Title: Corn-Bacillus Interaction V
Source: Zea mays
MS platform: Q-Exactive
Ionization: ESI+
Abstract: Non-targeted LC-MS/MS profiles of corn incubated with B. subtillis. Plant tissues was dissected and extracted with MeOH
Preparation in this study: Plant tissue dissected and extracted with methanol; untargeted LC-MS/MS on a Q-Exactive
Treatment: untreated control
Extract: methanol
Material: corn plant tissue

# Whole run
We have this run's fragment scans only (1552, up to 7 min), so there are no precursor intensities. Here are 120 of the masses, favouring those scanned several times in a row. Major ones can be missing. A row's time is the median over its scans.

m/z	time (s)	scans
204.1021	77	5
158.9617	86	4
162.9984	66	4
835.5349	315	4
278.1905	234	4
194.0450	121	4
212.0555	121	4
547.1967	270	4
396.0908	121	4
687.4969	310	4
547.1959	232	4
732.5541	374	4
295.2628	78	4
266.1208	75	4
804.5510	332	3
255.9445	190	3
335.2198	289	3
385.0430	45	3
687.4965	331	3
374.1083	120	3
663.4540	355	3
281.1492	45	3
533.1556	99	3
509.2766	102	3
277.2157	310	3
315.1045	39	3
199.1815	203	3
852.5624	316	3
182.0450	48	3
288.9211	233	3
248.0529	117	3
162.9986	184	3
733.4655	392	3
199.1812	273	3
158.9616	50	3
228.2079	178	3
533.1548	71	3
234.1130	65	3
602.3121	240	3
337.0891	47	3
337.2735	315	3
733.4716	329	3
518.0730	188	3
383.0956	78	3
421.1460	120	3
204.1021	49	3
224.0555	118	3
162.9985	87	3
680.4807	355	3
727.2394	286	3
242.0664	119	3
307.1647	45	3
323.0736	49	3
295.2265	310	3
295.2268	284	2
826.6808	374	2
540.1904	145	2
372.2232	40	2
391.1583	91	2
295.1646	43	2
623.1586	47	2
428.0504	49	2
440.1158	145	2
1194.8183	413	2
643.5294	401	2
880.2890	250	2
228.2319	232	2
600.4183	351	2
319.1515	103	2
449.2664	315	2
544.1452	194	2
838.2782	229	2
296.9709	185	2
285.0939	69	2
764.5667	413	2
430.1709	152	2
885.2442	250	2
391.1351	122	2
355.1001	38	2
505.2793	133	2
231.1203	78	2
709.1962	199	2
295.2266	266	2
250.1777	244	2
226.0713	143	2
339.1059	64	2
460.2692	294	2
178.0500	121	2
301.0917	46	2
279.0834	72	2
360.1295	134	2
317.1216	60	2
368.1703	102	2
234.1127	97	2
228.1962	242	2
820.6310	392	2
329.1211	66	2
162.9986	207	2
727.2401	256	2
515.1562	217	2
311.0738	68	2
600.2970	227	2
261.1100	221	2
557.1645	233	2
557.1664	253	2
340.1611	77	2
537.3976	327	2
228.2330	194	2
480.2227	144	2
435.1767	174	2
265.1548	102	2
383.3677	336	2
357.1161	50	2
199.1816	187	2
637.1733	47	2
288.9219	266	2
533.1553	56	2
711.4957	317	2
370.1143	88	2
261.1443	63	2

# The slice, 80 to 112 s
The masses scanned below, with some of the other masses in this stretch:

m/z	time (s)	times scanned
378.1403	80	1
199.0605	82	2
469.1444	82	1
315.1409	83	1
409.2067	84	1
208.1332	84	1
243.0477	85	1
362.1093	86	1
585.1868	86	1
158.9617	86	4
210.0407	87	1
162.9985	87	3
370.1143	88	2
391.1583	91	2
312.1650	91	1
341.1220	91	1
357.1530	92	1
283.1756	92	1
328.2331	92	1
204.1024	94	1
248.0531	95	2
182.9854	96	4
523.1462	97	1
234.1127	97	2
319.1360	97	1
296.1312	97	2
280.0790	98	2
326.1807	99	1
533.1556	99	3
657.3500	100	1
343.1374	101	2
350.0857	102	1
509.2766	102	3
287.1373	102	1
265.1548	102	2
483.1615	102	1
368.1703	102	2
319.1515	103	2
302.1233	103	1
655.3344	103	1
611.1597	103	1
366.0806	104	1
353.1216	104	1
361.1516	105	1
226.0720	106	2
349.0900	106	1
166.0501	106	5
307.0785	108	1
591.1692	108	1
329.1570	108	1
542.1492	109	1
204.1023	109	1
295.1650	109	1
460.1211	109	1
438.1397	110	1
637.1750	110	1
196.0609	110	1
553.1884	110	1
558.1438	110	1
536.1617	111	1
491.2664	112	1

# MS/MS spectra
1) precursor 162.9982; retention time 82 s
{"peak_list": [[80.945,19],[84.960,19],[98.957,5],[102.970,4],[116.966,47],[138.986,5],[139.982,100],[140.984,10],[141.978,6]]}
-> Likely inorganic or metal-containing ion. (p = 0.80)

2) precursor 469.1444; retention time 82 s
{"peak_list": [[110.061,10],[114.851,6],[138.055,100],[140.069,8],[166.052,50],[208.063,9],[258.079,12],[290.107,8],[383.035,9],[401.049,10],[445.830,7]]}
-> Likely metal adduct ion. (p = 0.52)

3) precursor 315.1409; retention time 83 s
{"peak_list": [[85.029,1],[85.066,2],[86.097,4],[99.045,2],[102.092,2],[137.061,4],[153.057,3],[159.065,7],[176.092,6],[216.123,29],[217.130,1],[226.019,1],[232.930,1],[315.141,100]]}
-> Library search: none. No formula scored well. Fragments with one fitting formula: 102.092 C5H12NO+, 99.045 C5H7O2+, 85.066 C5H9O+.

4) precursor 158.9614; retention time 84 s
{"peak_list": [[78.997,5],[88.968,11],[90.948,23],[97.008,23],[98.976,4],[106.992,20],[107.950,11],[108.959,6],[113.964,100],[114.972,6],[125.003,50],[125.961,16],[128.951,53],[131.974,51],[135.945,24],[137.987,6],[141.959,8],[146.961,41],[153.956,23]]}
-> Likely salt cluster ion. (p = 0.80)

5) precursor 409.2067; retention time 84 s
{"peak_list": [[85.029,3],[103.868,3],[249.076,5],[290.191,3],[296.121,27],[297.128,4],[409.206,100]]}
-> Ion formula probably C17H30N4NaO6+. A better scan would help confirm this. (p = 0.75).
Fragment ions:
  409.206 = precursor
  296.121 = C11H19N3NaO5+
  85.029 = C4H5O2+

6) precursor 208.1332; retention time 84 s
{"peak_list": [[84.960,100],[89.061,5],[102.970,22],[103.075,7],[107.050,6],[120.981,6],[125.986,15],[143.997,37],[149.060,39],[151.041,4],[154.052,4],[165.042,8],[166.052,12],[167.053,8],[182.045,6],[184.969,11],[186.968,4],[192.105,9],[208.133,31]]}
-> Ion formula probably C12H18NO2+. Some main peaks are unassigned, so the spectrum may be mixed.

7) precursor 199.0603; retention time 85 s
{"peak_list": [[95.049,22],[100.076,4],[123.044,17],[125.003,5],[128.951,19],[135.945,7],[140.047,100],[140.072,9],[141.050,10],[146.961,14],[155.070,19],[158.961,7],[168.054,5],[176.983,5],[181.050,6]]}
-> Tentatively Syringic acid, COc1cc(C(=O)O)cc(OC)c1O or a related isomer (C9H10O5, [M+H]+). (p = 0.55). Likely class: Benzene and substituted derivatives.
Fragment ions:
  181.050 = C9H9O4+ (loss of H2O)
  155.070 = C8H11O3+ (loss of CO2)
  140.047 = C7H8O3+•
  123.044 = C7H7O2+ (loss of C2H4O3)
  95.049 = C6H7O+
Structure candidates for C9H10O5 [M+H]+, most likely first:
  Syringic acid, COc1cc(C(=O)O)cc(OC)c1O, p=42%
  3-Hydroxy-4,5-dimethoxybenzoic acid, COc1cc(C(=O)O)cc(O)c1OC, p=18%
  not listed, p=40%

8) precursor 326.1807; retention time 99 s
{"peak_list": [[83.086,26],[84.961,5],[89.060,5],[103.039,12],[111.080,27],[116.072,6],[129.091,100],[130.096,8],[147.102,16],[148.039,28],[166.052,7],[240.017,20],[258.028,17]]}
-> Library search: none. Ranked ion formulas (unconfirmed): C13H28NO8+, score 0.63. Assuming C13H28NO8+: assigned ions: 147.102 C7H15O3+, 129.091 C7H13O2+, 111.080 C7H11O+, 103.039 C4H7O3+, 89.060 C4H9O2+, 83.086 C6H11+.

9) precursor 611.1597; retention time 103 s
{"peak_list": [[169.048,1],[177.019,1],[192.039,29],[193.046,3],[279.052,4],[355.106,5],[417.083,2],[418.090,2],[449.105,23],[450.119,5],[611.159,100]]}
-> Ion formula probably C25H32NaO16+. (p = 0.79).
Fragment ions:
  611.159 = precursor
  449.105 = C19H22NaO11+
  279.052 = C13H11O7+
  192.039 = C8H9NaO4+•
  177.019 = C9H5O4+
  169.048 = C6H10NaO4+

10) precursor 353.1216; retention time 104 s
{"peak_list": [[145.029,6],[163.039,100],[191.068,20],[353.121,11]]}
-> C15H22NaO8+; most likely C15H22O8 as [M+Na]+. No structure assigned. A better scan would help confirm this. (p = 0.89).
Fragment ions:
  353.121 = precursor
  191.068 = C9H12NaO3+
  163.039 = C9H7O3+
  145.029 = C9H5O2+

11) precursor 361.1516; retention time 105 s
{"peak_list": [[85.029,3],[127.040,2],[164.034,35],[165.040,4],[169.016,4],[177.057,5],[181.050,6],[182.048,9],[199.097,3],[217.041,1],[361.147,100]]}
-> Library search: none. Ranked ion formulas (unconfirmed): C17H21N4O5+, score 0.15. Fragments with one fitting formula: 127.040 C6H7O3+.

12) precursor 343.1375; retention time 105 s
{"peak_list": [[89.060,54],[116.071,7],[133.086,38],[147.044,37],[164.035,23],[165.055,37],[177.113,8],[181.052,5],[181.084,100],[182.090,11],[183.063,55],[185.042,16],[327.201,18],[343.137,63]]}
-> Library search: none. No formula scored well. Precursor loses C6H10O5 to 181.084. Fragments with one fitting formula: 133.086 C6H13O3+, 116.071 C5H10NO2+, 89.060 C4H9O2+.

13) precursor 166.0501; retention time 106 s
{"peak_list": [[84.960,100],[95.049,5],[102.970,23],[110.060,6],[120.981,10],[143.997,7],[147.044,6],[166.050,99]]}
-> Ion formula probably C8H8NO3+. Possibly formed in the source. Some main peaks are unassigned, so the spectrum may be mixed.

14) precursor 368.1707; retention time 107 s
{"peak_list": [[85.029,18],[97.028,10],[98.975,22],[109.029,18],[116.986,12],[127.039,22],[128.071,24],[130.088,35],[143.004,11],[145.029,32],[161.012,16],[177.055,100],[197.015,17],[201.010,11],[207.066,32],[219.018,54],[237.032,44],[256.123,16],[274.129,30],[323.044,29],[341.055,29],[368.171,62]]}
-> Ion formula probably C18H26NO7+. A better scan would help confirm this.

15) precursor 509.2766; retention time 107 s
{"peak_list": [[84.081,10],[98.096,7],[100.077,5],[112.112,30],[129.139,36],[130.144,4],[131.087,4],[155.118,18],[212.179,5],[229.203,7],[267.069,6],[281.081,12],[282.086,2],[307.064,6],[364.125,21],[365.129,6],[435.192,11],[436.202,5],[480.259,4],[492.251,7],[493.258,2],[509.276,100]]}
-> C28H37N4O5+; most likely C28H36N4O5 as [M+H]+. No structure assigned. (p = 0.81).
Fragment ions:
  509.276 = precursor
  492.251 = C28H34N3O5+ (loss of NH3)
  435.192 = C25H27N2O5+ (loss of C3H10N2)
  281.081 = C17H13O4+
  229.203 = C11H25N4O+
  155.118 = C8H15N2O+
  129.139 = C7H17N2+
  112.112 = C7H14N+
  98.096 = C6H12N+
  84.081 = C5H10N+

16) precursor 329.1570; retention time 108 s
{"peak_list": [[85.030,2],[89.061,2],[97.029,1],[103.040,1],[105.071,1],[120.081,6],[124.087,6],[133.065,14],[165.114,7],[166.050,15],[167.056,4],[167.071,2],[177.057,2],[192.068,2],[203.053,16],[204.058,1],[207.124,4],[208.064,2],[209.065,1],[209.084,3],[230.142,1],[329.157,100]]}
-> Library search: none. No formula scored well. Fragments with one fitting formula: 124.087 C6H10N3+, 120.081 C8H10N+, 89.061 C4H9O2+.

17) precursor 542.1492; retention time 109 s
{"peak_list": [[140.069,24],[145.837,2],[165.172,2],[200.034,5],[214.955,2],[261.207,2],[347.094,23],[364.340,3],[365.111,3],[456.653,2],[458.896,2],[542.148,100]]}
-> C21H29NNaO14+; most likely C21H29NO14 as [M+Na]+. No structure assigned. This ion alone may not settle the call. (p = 0.92).
Fragment ions:
  542.148 = precursor
  365.111 = C17H19NO8+•
  347.094 = C12H20NaO10+
  200.034 = C11H6NO3+
  140.069 = C5H11NNaO2+

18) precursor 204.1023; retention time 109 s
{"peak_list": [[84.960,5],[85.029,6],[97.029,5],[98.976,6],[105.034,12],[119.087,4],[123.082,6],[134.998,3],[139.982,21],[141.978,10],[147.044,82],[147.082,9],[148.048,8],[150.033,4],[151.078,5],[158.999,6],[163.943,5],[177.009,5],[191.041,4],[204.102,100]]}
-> Ion formula probably C12H14NO2+. (p = 0.67).
Fragment ions:
  204.102 = precursor
  147.044 = C9H7O2+ (loss of C3H7N)
  105.034 = C7H5O+ (loss of C5H9NO)
  85.029 = C4H5O2+

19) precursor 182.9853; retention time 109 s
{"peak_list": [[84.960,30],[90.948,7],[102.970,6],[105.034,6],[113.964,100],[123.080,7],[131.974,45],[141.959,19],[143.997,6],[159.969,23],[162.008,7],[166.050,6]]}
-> Likely inorganic or metal-containing ion. (p = 0.80)

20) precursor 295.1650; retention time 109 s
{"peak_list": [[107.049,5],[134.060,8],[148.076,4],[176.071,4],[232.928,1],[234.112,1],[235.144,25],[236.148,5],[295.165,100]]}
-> Tentatively H-Tyr-Leu-OH, CC(C)CC(NC(=O)C(N)Cc1ccc(O)cc1)C(=O)O or a related isomer (C15H22N2O4, [M+H]+). A better scan would help confirm this. (p = 0.60).
Fragment ions:
  295.165 = precursor
  235.144 = C13H19N2O2+ (loss of C2H4O2)
  234.112 = C13H16NO3+ (loss of C2H7NO)
  176.071 = C10H10NO2+
  148.076 = C9H10NO+
  134.060 = C8H8NO+
  107.049 = C7H7O+
Structure candidates for C15H22N2O4 [M+H]+, most likely first:
  H-Tyr-Leu-OH, CC(C)CC(NC(=O)C(N)Cc1ccc(O)cc1)C(=O)O, p=5%
  H-Tyr-Ile-OH, CCC(C)C(NC(=O)C(N)Cc1ccc(O)cc1)C(=O)O, p=5%
  CCCCC(NC(=O)C(N)Cc1ccc(O)cc1)C(=O)O, p=3%
  not listed, p=87%

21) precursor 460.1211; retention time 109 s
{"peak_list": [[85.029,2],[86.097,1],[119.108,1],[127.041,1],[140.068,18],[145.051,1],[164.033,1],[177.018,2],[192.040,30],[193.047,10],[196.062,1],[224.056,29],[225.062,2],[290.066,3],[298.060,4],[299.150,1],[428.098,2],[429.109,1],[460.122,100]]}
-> C20H23NNaO10+; most likely C20H23NO10 as [M+Na]+. No structure assigned. This ion alone may not settle the call. (p = 0.76).
Fragment ions:
  460.122 = precursor
  290.066 = C14H12NO6+
  224.056 = C10H10NO5+
  193.047 = C8H10NaO4+
  192.040 = C8H9NaO4+•
  177.018 = C9H5O4+
  164.033 = C8H6NO3+
  140.068 = C5H11NNaO2+
  86.097 = C5H12N+
  85.029 = C4H5O2+

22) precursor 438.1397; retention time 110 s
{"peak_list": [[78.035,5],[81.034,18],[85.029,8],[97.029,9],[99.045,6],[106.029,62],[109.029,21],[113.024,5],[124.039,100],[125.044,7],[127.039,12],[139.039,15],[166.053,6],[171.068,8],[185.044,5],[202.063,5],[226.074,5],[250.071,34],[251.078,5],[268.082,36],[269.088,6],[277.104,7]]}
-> Comes out with scan 21, and together they fit one molecule, C20H23NO10, as [M+Na]+ there and [M+H]+ here. So this ion is probably C20H24NO10+.
Fragment ions:
  268.082 = C12H14NO6+
  250.071 = C12H12NO5+
  185.044 = C8H9O5+
  139.039 = C7H7O3+
  127.039 = C6H7O3+
  124.039 = C6H6NO2+
  113.024 = C5H5O3+
  109.029 = C6H5O2+
  106.029 = C6H4NO+
  99.045 = C5H7O2+
  97.029 = C5H5O2+
  85.029 = C4H5O2+
  81.034 = C5H5O+
  78.035 = C5H4N+

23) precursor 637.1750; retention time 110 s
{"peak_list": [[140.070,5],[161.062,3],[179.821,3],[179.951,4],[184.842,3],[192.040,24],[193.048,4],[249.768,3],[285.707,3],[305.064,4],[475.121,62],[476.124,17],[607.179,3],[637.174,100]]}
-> C27H34NaO16+; most likely C27H34O16 as [M+Na]+. No structure assigned. (p = 0.95).
Fragment ions:
  637.174 = precursor
  475.121 = C21H24NaO11+
  193.048 = C8H10NaO4+
  192.040 = C8H9NaO4+•

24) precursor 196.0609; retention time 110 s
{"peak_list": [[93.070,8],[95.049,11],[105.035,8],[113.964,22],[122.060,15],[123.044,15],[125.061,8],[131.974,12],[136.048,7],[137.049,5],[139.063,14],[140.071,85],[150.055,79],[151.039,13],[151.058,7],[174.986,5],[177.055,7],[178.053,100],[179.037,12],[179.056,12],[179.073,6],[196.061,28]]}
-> C9H10NO4+; most likely C9H9NO4 as [M+H]+. No structure assigned. (p = 0.93).
Fragment ions:
  196.061 = precursor
  151.039 = C8H7O3+ (loss of CH3NO)
  150.055 = C8H8NO2+ (loss of CH2O2)
  140.071 = C7H10NO2+ (loss of C2O2)
  139.063 = C7H9NO2+•
  123.044 = C7H7O2+ (loss of C2H3NO2)
  122.060 = C7H8NO+ (loss of C2H2O3)
  95.049 = C6H7O+
  93.070 = C7H9+
Structure candidates for C9H9NO4 [M+H]+, most likely first:
  2-Hydroxy-7-methoxy-2H-1,4-benzoxazin-3(4H)-one, COc1ccc2c(c1)OC(O)C(=O)N2, p=16%
  not listed, p=84%

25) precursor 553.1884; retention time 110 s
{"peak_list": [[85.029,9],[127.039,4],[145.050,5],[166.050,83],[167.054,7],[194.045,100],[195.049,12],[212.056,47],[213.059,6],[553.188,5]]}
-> Tentatively DIBOA dihexose, COc1ccc2c(c1)OC(OC1OC(CO)C(O)C(OC3OC(CO)C(O)C(O)C3O)C1O)C(=O)N2O or a related isomer (C21H29NO15, [M+NH4]+). (p = 0.53). Likely class: Benzoxazines.
Fragment ions:
  553.188 = precursor
  212.056 = C9H10NO5+
  194.045 = C9H8NO4+
  166.050 = C8H8NO3+
  145.050 = C6H9O4+
  127.039 = C6H7O3+
  85.029 = C4H5O2+
Structure candidates for C21H29NO15 [M+NH4]+, most likely first:
  DIBOA dihexose, COc1ccc2c(c1)OC(OC1OC(CO)C(O)C(OC3OC(CO)C(O)C(O)C3O)C1O)C(=O)N2O, p=26%
  COc1ccc2c(c1)OC(OC1OC(CO)C(O)C(O)C1O)C(=O)N2OC1OC(CO)C(O)C(O)C1O, p=13%
  COc1ccc2c(c1)OC(OC1OC(COC3OC(CO)C(O)C(O)C3O)C(O)C(O)C1O)C(=O)N2O (in silico), p=5%
  COc1ccc2c(c1)OC(OC1OC(CO)C(OC3OC(CO)C(O)C(O)C3O)C(O)C1O)C(=O)N2O (in silico), p=3%
  DIMBOA + O-Hex-Hex, COc1ccc2c(c1)OC(OC1OC(CO)C(O)C(O)C1OC1OC(CO)C(O)C(O)C1O)C(=O)N2O (in silico), p=3%
  not listed, p=50%

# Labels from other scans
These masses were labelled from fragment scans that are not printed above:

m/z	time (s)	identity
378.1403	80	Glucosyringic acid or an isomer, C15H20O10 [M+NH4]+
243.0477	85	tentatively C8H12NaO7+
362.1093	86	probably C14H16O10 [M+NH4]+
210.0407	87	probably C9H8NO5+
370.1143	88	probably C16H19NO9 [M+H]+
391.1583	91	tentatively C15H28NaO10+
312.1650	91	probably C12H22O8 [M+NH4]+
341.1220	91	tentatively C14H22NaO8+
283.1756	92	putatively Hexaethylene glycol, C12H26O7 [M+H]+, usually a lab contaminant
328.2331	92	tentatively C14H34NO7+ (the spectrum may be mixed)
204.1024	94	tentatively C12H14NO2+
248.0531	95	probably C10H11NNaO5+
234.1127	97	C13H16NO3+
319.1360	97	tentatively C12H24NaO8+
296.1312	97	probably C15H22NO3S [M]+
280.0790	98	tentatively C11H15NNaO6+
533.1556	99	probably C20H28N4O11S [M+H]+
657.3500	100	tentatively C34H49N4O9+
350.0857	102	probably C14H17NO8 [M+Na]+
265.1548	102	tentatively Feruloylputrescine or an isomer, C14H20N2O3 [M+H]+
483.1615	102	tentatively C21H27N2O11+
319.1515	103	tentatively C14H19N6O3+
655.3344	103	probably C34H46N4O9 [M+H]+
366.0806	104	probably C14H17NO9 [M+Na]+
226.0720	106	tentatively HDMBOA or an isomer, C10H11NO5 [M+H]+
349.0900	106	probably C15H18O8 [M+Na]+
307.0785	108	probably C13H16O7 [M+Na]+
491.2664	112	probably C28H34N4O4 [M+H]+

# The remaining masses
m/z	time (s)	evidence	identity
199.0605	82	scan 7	tentatively Syringic acid or an isomer, C9H10O5 [M+H]+
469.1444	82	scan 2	probably a metal adduct ion
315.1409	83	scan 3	unknown
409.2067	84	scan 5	tentatively C17H30N4NaO6+
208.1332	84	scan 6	tentatively C12H18NO2+ (the spectrum may be mixed)
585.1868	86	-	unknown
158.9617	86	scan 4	probably a salt cluster ion
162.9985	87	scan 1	probably an inorganic or metal-containing ion
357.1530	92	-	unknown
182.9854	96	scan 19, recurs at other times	probably an inorganic or metal-containing ion (perhaps background, or a peak's tail)
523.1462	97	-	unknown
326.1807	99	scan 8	unknown
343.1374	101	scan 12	unknown
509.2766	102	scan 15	probably C28H36N4O5 [M+H]+
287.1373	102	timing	probably [M+Na]+ of the molecule that gives 265.1548 (tentatively Feruloylputrescine or an isomer)
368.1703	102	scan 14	tentatively C18H26NO7+
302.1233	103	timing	probably [M+NH4]+ of the molecule that gives 307.0785 (C13H16O7)
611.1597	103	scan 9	tentatively C25H32NaO16+
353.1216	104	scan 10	probably C15H22O8 [M+Na]+
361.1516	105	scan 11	unknown
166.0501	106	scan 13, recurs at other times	tentatively C8H8NO3+ (the spectrum may be mixed) (perhaps background, or a peak's tail)
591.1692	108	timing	probably [2M+Na]+ of the molecule that gives 307.0785 (C13H16O7)
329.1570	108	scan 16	unknown
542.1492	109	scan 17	probably C21H29NO14 [M+Na]+
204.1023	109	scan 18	tentatively C12H14NO2+
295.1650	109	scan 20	tentatively H-Tyr-Leu-OH or an isomer, C15H22N2O4 [M+H]+
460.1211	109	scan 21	probably C20H23NO10 [M+Na]+
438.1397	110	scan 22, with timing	probably [M+H]+ of the molecule that gives 460.1211 (C20H23NO10)
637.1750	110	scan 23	probably C27H34O16 [M+Na]+
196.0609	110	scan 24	probably C9H9NO4 [M+H]+
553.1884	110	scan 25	tentatively DIBOA dihexose or an isomer, C21H29NO15 [M+NH4]+
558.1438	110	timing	probably [M+Na]+ of the molecule that gives 553.1884 (tentatively DIBOA dihexose or an isomer)
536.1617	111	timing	probably [M+H]+ of the molecule that gives 553.1884 (tentatively DIBOA dihexose or an isomer)

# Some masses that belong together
- At 102 s, 2 masses probably come from one molecule, tentatively Feruloylputrescine or an isomer (C14H20N2O3): 265.1548 [M+H]+ and 287.1373 [M+Na]+.
- At 108 s, 3 masses probably come from one molecule, C13H16O7: 307.0785 [M+Na]+, 302.1233 [M+NH4]+ and 591.1692 [2M+Na]+.
- At 109 s, 2 masses probably come from one molecule, C20H23NO10: 460.1211 [M+Na]+ and 438.1397 [M+H]+.
- At 110 s, 3 masses probably come from one molecule, tentatively DIBOA dihexose or an isomer (C21H29NO15): 553.1884 [M+NH4]+, 536.1617 [M+H]+ and 558.1438 [M+Na]+.